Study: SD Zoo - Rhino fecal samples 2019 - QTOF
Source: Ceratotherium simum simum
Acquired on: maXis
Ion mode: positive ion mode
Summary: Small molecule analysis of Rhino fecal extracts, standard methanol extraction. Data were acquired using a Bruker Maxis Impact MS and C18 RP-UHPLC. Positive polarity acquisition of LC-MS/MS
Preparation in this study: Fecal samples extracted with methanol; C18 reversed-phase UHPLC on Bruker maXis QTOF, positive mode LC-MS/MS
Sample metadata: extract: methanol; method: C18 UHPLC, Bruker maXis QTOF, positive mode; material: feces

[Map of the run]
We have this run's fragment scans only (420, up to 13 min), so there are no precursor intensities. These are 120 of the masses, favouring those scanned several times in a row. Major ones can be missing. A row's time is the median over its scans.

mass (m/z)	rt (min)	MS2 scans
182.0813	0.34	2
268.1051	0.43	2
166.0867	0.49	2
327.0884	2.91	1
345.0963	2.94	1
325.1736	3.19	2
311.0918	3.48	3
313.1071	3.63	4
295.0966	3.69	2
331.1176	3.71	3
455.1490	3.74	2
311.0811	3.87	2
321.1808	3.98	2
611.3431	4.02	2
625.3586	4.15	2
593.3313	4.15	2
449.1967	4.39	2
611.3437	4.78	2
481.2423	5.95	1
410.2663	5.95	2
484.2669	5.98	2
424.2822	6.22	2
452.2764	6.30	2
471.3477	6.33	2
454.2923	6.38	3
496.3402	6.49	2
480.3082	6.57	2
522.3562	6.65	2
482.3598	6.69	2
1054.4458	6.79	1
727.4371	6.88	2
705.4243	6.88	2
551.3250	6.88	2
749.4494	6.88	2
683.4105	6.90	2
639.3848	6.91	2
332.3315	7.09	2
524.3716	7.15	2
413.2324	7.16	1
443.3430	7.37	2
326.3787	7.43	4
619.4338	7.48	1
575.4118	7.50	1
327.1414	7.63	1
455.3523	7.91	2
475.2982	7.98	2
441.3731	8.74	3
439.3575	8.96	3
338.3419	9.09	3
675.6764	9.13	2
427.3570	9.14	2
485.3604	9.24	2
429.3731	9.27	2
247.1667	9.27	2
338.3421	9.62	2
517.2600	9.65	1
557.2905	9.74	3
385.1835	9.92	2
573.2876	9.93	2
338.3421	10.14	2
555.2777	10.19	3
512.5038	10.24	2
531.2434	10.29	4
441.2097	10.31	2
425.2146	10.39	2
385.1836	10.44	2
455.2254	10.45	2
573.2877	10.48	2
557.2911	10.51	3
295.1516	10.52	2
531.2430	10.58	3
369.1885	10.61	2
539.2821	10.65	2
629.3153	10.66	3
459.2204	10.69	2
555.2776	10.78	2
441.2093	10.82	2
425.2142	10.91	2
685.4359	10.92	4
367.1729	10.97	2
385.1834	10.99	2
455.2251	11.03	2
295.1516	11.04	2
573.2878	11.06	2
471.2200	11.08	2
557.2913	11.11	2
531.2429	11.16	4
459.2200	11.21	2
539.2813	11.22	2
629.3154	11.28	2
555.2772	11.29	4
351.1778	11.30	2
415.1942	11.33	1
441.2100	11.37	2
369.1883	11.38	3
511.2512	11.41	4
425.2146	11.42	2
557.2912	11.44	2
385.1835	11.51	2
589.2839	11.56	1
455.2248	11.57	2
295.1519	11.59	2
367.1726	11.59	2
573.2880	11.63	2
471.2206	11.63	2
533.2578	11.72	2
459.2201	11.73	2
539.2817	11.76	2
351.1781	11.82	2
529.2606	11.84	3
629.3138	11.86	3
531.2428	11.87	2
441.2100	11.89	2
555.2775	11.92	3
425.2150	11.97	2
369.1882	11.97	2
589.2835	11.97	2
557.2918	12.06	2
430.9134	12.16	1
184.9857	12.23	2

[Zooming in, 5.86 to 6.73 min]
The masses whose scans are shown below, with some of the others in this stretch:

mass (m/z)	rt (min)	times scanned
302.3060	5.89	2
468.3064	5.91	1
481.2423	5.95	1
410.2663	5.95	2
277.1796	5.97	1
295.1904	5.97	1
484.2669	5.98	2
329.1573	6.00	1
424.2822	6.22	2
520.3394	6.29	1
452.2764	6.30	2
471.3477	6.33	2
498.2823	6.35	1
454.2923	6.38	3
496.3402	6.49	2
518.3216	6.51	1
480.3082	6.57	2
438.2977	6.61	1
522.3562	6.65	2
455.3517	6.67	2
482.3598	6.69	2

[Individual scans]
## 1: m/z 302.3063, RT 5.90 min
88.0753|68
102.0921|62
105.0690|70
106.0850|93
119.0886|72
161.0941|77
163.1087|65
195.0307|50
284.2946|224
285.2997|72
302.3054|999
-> C18H40NO2+; most likely C18H39NO2 as [M+H]+. No structure assigned.

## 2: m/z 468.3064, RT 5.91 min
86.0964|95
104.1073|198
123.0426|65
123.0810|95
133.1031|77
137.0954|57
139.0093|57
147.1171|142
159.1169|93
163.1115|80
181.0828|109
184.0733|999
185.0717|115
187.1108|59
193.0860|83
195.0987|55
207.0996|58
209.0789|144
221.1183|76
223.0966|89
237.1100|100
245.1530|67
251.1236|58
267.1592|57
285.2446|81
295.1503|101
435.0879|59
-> Fragments with one fitting formula: 159.1169 C12H15+, 147.1171 C11H15+, 123.0810 C8H11O+, 104.1073 C5H14NO+, 86.0964 C5H12N+.

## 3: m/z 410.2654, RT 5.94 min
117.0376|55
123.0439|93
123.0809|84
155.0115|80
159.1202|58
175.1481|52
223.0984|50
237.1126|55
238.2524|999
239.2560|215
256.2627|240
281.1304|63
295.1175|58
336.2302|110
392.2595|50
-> Tentative composition C19H41NO6P+. A better scan would help confirm this.

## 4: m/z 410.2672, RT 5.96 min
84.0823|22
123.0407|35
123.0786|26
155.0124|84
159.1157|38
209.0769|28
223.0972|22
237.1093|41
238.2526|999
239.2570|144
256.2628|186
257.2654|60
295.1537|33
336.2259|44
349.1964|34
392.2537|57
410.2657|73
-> Tentative composition C19H41NO6P+. A better scan would help confirm this.

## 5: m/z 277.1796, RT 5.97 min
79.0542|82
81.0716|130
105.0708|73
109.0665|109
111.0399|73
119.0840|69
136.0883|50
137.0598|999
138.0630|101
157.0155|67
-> Tentative composition C17H25O3+. This ion alone may not settle the call. Estimated probability 0.85.
Peaks:
79.0542 C6H7+
105.0708 C8H9+

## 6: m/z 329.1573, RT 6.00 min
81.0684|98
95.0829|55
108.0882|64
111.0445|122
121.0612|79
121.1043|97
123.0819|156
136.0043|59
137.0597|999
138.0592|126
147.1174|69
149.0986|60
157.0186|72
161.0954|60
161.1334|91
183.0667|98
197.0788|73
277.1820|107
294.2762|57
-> Tentative composition C14H26NaO7+. This spectrum alone may not be enough to confirm it. Estimated probability 0.55.
Peaks:
111.0445 C6H7O2+
147.1174 C11H15+
161.1334 C12H17+

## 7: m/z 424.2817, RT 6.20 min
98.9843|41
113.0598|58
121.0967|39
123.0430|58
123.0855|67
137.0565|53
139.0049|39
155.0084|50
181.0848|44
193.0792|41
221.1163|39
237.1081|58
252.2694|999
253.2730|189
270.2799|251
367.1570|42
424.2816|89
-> Tentative composition C20H43NO6P+. A better scan would help confirm this. Estimated probability 0.76.
Peaks:
98.9843 H4O4P+
113.0598 C6H9O2+
252.2694 C17H34N+
270.2799 C17H36NO+
424.2816 C20H43NO6P+ (precursor)

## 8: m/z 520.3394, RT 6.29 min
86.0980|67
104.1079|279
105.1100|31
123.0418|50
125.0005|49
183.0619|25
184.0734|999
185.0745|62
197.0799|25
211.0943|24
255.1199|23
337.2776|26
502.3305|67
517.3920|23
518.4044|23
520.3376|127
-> Level 3: LPC 18:2 | C26H50NO7P | [M+H]+.
Peaks:
104.1079 C5H14NO+
125.0005 C2H6O4P+
184.0734 C5H15NO4P+
502.3305 C26H49NO6P+
520.3376 C26H51NO7P+ (precursor)

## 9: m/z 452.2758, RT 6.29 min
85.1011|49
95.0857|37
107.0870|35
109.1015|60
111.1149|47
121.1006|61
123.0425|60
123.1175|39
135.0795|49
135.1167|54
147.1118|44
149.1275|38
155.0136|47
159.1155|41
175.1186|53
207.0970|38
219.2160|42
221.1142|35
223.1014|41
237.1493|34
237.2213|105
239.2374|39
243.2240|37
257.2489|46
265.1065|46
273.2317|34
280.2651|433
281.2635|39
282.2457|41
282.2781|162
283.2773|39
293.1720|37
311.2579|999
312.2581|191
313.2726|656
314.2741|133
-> Lipid: LPE 16:1 (C21H42NO7P, [M+H]+). The chain is known only by its carbons and double bonds.
Peaks:
85.1011 C6H13+
109.1015 C8H13+
121.1006 C9H13+
135.1167 C10H15+
237.2213 C16H29O+
257.2489 C16H33O2+
280.2651 C18H34NO+

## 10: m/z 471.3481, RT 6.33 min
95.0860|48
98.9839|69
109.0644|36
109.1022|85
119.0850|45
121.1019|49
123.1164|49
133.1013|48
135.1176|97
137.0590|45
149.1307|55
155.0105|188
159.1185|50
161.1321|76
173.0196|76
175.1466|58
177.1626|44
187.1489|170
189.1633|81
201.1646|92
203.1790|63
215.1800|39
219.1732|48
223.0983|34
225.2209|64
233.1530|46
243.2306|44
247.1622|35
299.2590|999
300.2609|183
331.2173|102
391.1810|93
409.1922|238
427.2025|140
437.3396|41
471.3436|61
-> Tentative composition C30H47O4+. A better scan would help confirm this. Estimated probability 0.79.
Peaks:
95.0860 C7H11+
109.1022 C8H13+
119.0850 C9H11+
121.1019 C9H13+
123.1164 C9H15+
133.1013 C10H13+
135.1176 C10H15+
161.1321 C12H17+
187.1489 C14H19+
201.1646 C15H21+
299.2590 C18H35O3+
471.3436 C30H47O4+ (precursor)

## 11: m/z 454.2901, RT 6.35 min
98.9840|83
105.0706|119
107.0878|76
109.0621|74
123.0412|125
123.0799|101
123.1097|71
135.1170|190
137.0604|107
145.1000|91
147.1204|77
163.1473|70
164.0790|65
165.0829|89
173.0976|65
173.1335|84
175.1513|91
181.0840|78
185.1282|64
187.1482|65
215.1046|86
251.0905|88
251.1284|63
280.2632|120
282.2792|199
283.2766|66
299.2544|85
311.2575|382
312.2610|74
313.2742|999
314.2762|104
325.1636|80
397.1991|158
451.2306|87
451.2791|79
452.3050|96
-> Fragments with one fitting formula: 135.1170 C10H15+, 105.0706 C8H9+.

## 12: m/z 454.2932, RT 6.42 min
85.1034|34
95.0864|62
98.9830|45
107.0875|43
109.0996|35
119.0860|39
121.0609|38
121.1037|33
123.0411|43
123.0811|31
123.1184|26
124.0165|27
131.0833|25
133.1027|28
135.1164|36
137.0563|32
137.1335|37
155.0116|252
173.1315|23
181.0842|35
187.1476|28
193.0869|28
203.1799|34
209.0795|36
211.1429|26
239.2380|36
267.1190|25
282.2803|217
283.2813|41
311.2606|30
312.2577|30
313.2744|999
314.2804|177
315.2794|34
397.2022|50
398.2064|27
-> Level 3: LPE 16:0 | C21H44NO7P | [M+H]+. Branching and the place of the chain on the backbone are not determined.
Peaks:
95.0864 C7H11+
155.0116 C3H8O5P+
282.2803 C18H36NO+
313.2744 C19H37O3+

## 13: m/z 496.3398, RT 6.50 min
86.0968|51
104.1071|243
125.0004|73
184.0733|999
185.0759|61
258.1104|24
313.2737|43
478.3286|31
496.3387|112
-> Level 3: LPC 16:0 | C24H50NO7P | [M+H]+. The spectrum gives chain length, not branching or attachment site.
Peaks:
86.0968 C5H12N+
104.1071 C5H14NO+
125.0004 C2H6O4P+
184.0733 C5H15NO4P+
313.2737 C19H37O3+
496.3387 C24H51NO7P+ (precursor)

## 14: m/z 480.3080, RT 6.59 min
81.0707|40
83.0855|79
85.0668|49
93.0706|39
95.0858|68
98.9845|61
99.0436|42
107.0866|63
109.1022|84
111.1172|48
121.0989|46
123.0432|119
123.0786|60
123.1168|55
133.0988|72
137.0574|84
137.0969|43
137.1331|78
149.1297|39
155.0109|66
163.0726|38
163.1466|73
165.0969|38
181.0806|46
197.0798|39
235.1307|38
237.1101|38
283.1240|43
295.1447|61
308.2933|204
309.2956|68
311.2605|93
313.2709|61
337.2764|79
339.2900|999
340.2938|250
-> Lipid: LPE 18:1 (C23H46NO7P, [M+H]+).
Peaks:
83.0855 C6H11+
95.0858 C7H11+
98.9845 H4O4P+
99.0436 C5H7O2+
107.0866 C8H11+
109.1022 C8H13+
111.1172 C8H15+
123.1168 C9H15+
137.0969 C9H13O+
137.1331 C10H17+
155.0109 C3H8O5P+
339.2900 C21H39O3+

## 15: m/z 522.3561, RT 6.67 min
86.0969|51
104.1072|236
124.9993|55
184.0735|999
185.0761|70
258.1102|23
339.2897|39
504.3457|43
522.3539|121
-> [M+H]+ of LPC 18:1, C26H52NO7P (rule-based lipid annotation).
Peaks:
86.0969 C5H12N+
104.1072 C5H14NO+
124.9993 C2H6O4P+
184.0735 C5H15NO4P+
504.3457 C26H51NO6P+
522.3539 C26H53NO7P+ (precursor)

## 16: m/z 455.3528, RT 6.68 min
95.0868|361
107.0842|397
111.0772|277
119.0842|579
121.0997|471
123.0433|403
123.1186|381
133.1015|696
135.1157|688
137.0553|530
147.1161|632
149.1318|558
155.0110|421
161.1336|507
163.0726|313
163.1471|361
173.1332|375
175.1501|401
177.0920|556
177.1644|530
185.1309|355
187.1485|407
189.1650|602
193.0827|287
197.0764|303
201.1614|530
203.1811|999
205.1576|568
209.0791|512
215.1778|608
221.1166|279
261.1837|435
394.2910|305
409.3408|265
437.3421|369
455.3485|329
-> C30H47O3+; most likely C30H46O3 as [M+H]+. No structure assigned.

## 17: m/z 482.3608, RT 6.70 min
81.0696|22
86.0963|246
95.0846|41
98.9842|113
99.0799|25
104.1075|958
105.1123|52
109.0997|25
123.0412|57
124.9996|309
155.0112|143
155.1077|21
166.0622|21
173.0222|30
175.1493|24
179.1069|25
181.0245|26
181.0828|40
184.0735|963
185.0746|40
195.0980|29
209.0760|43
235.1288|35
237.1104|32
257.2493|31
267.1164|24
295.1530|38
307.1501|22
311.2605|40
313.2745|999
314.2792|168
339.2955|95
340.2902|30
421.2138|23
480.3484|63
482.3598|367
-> Likely the lipid LPC O-16:0 (C24H52NO6P, [M+H]+). Estimated probability 0.71.
Peaks:
86.0963 C5H12N+
98.9842 H4O4P+
104.1075 C5H14NO+
124.9996 C2H6O4P+
155.0112 C3H8O5P+
184.0735 C5H15NO4P+
313.2745 C19H37O3+
482.3598 C24H53NO6P+ (precursor)

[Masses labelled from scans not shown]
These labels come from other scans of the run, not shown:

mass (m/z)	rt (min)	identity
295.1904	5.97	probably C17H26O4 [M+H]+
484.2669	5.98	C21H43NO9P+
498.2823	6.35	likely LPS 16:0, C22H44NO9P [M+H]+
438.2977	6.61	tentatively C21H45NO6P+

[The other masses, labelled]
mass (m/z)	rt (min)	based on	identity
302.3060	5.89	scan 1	probably C18H39NO2 [M+H]+
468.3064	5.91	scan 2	no label
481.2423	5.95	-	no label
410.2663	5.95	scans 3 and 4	tentatively C19H41NO6P+
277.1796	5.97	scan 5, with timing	probably [M+H-H2O]+ of the molecule that gives 295.1904 (C17H26O4)
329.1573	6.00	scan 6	tentatively C14H26NaO7+
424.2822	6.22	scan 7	tentatively C20H43NO6P+
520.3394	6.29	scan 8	LPC 18:2, C26H50NO7P [M+H]+
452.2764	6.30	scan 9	LPE 16:1, C21H42NO7P [M+H]+
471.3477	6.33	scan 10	tentatively C30H47O4+
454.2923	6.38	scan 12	LPE 16:0, C21H44NO7P [M+H]+
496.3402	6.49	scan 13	LPC 16:0, C24H50NO7P [M+H]+
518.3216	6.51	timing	probably [M+Na]+ of the molecule that gives 496.3402 (LPC 16:0)
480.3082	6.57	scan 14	LPE 18:1, C23H46NO7P [M+H]+
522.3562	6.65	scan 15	LPC 18:1, C26H52NO7P [M+H]+
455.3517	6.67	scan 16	probably C30H46O3 [M+H]+
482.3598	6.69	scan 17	likely LPC O-16:0, C24H52NO6P [M+H]+

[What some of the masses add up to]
- At 5.97 min, 2 masses probably come from one molecule, C17H26O4: 295.1904 [M+H]+ and 277.1796 [M+H-H2O]+.
- At 6.49 min, 2 masses probably come from one molecule, LPC 16:0 (C24H50NO7P): 496.3402 [M+H]+ and 518.3216 [M+Na]+.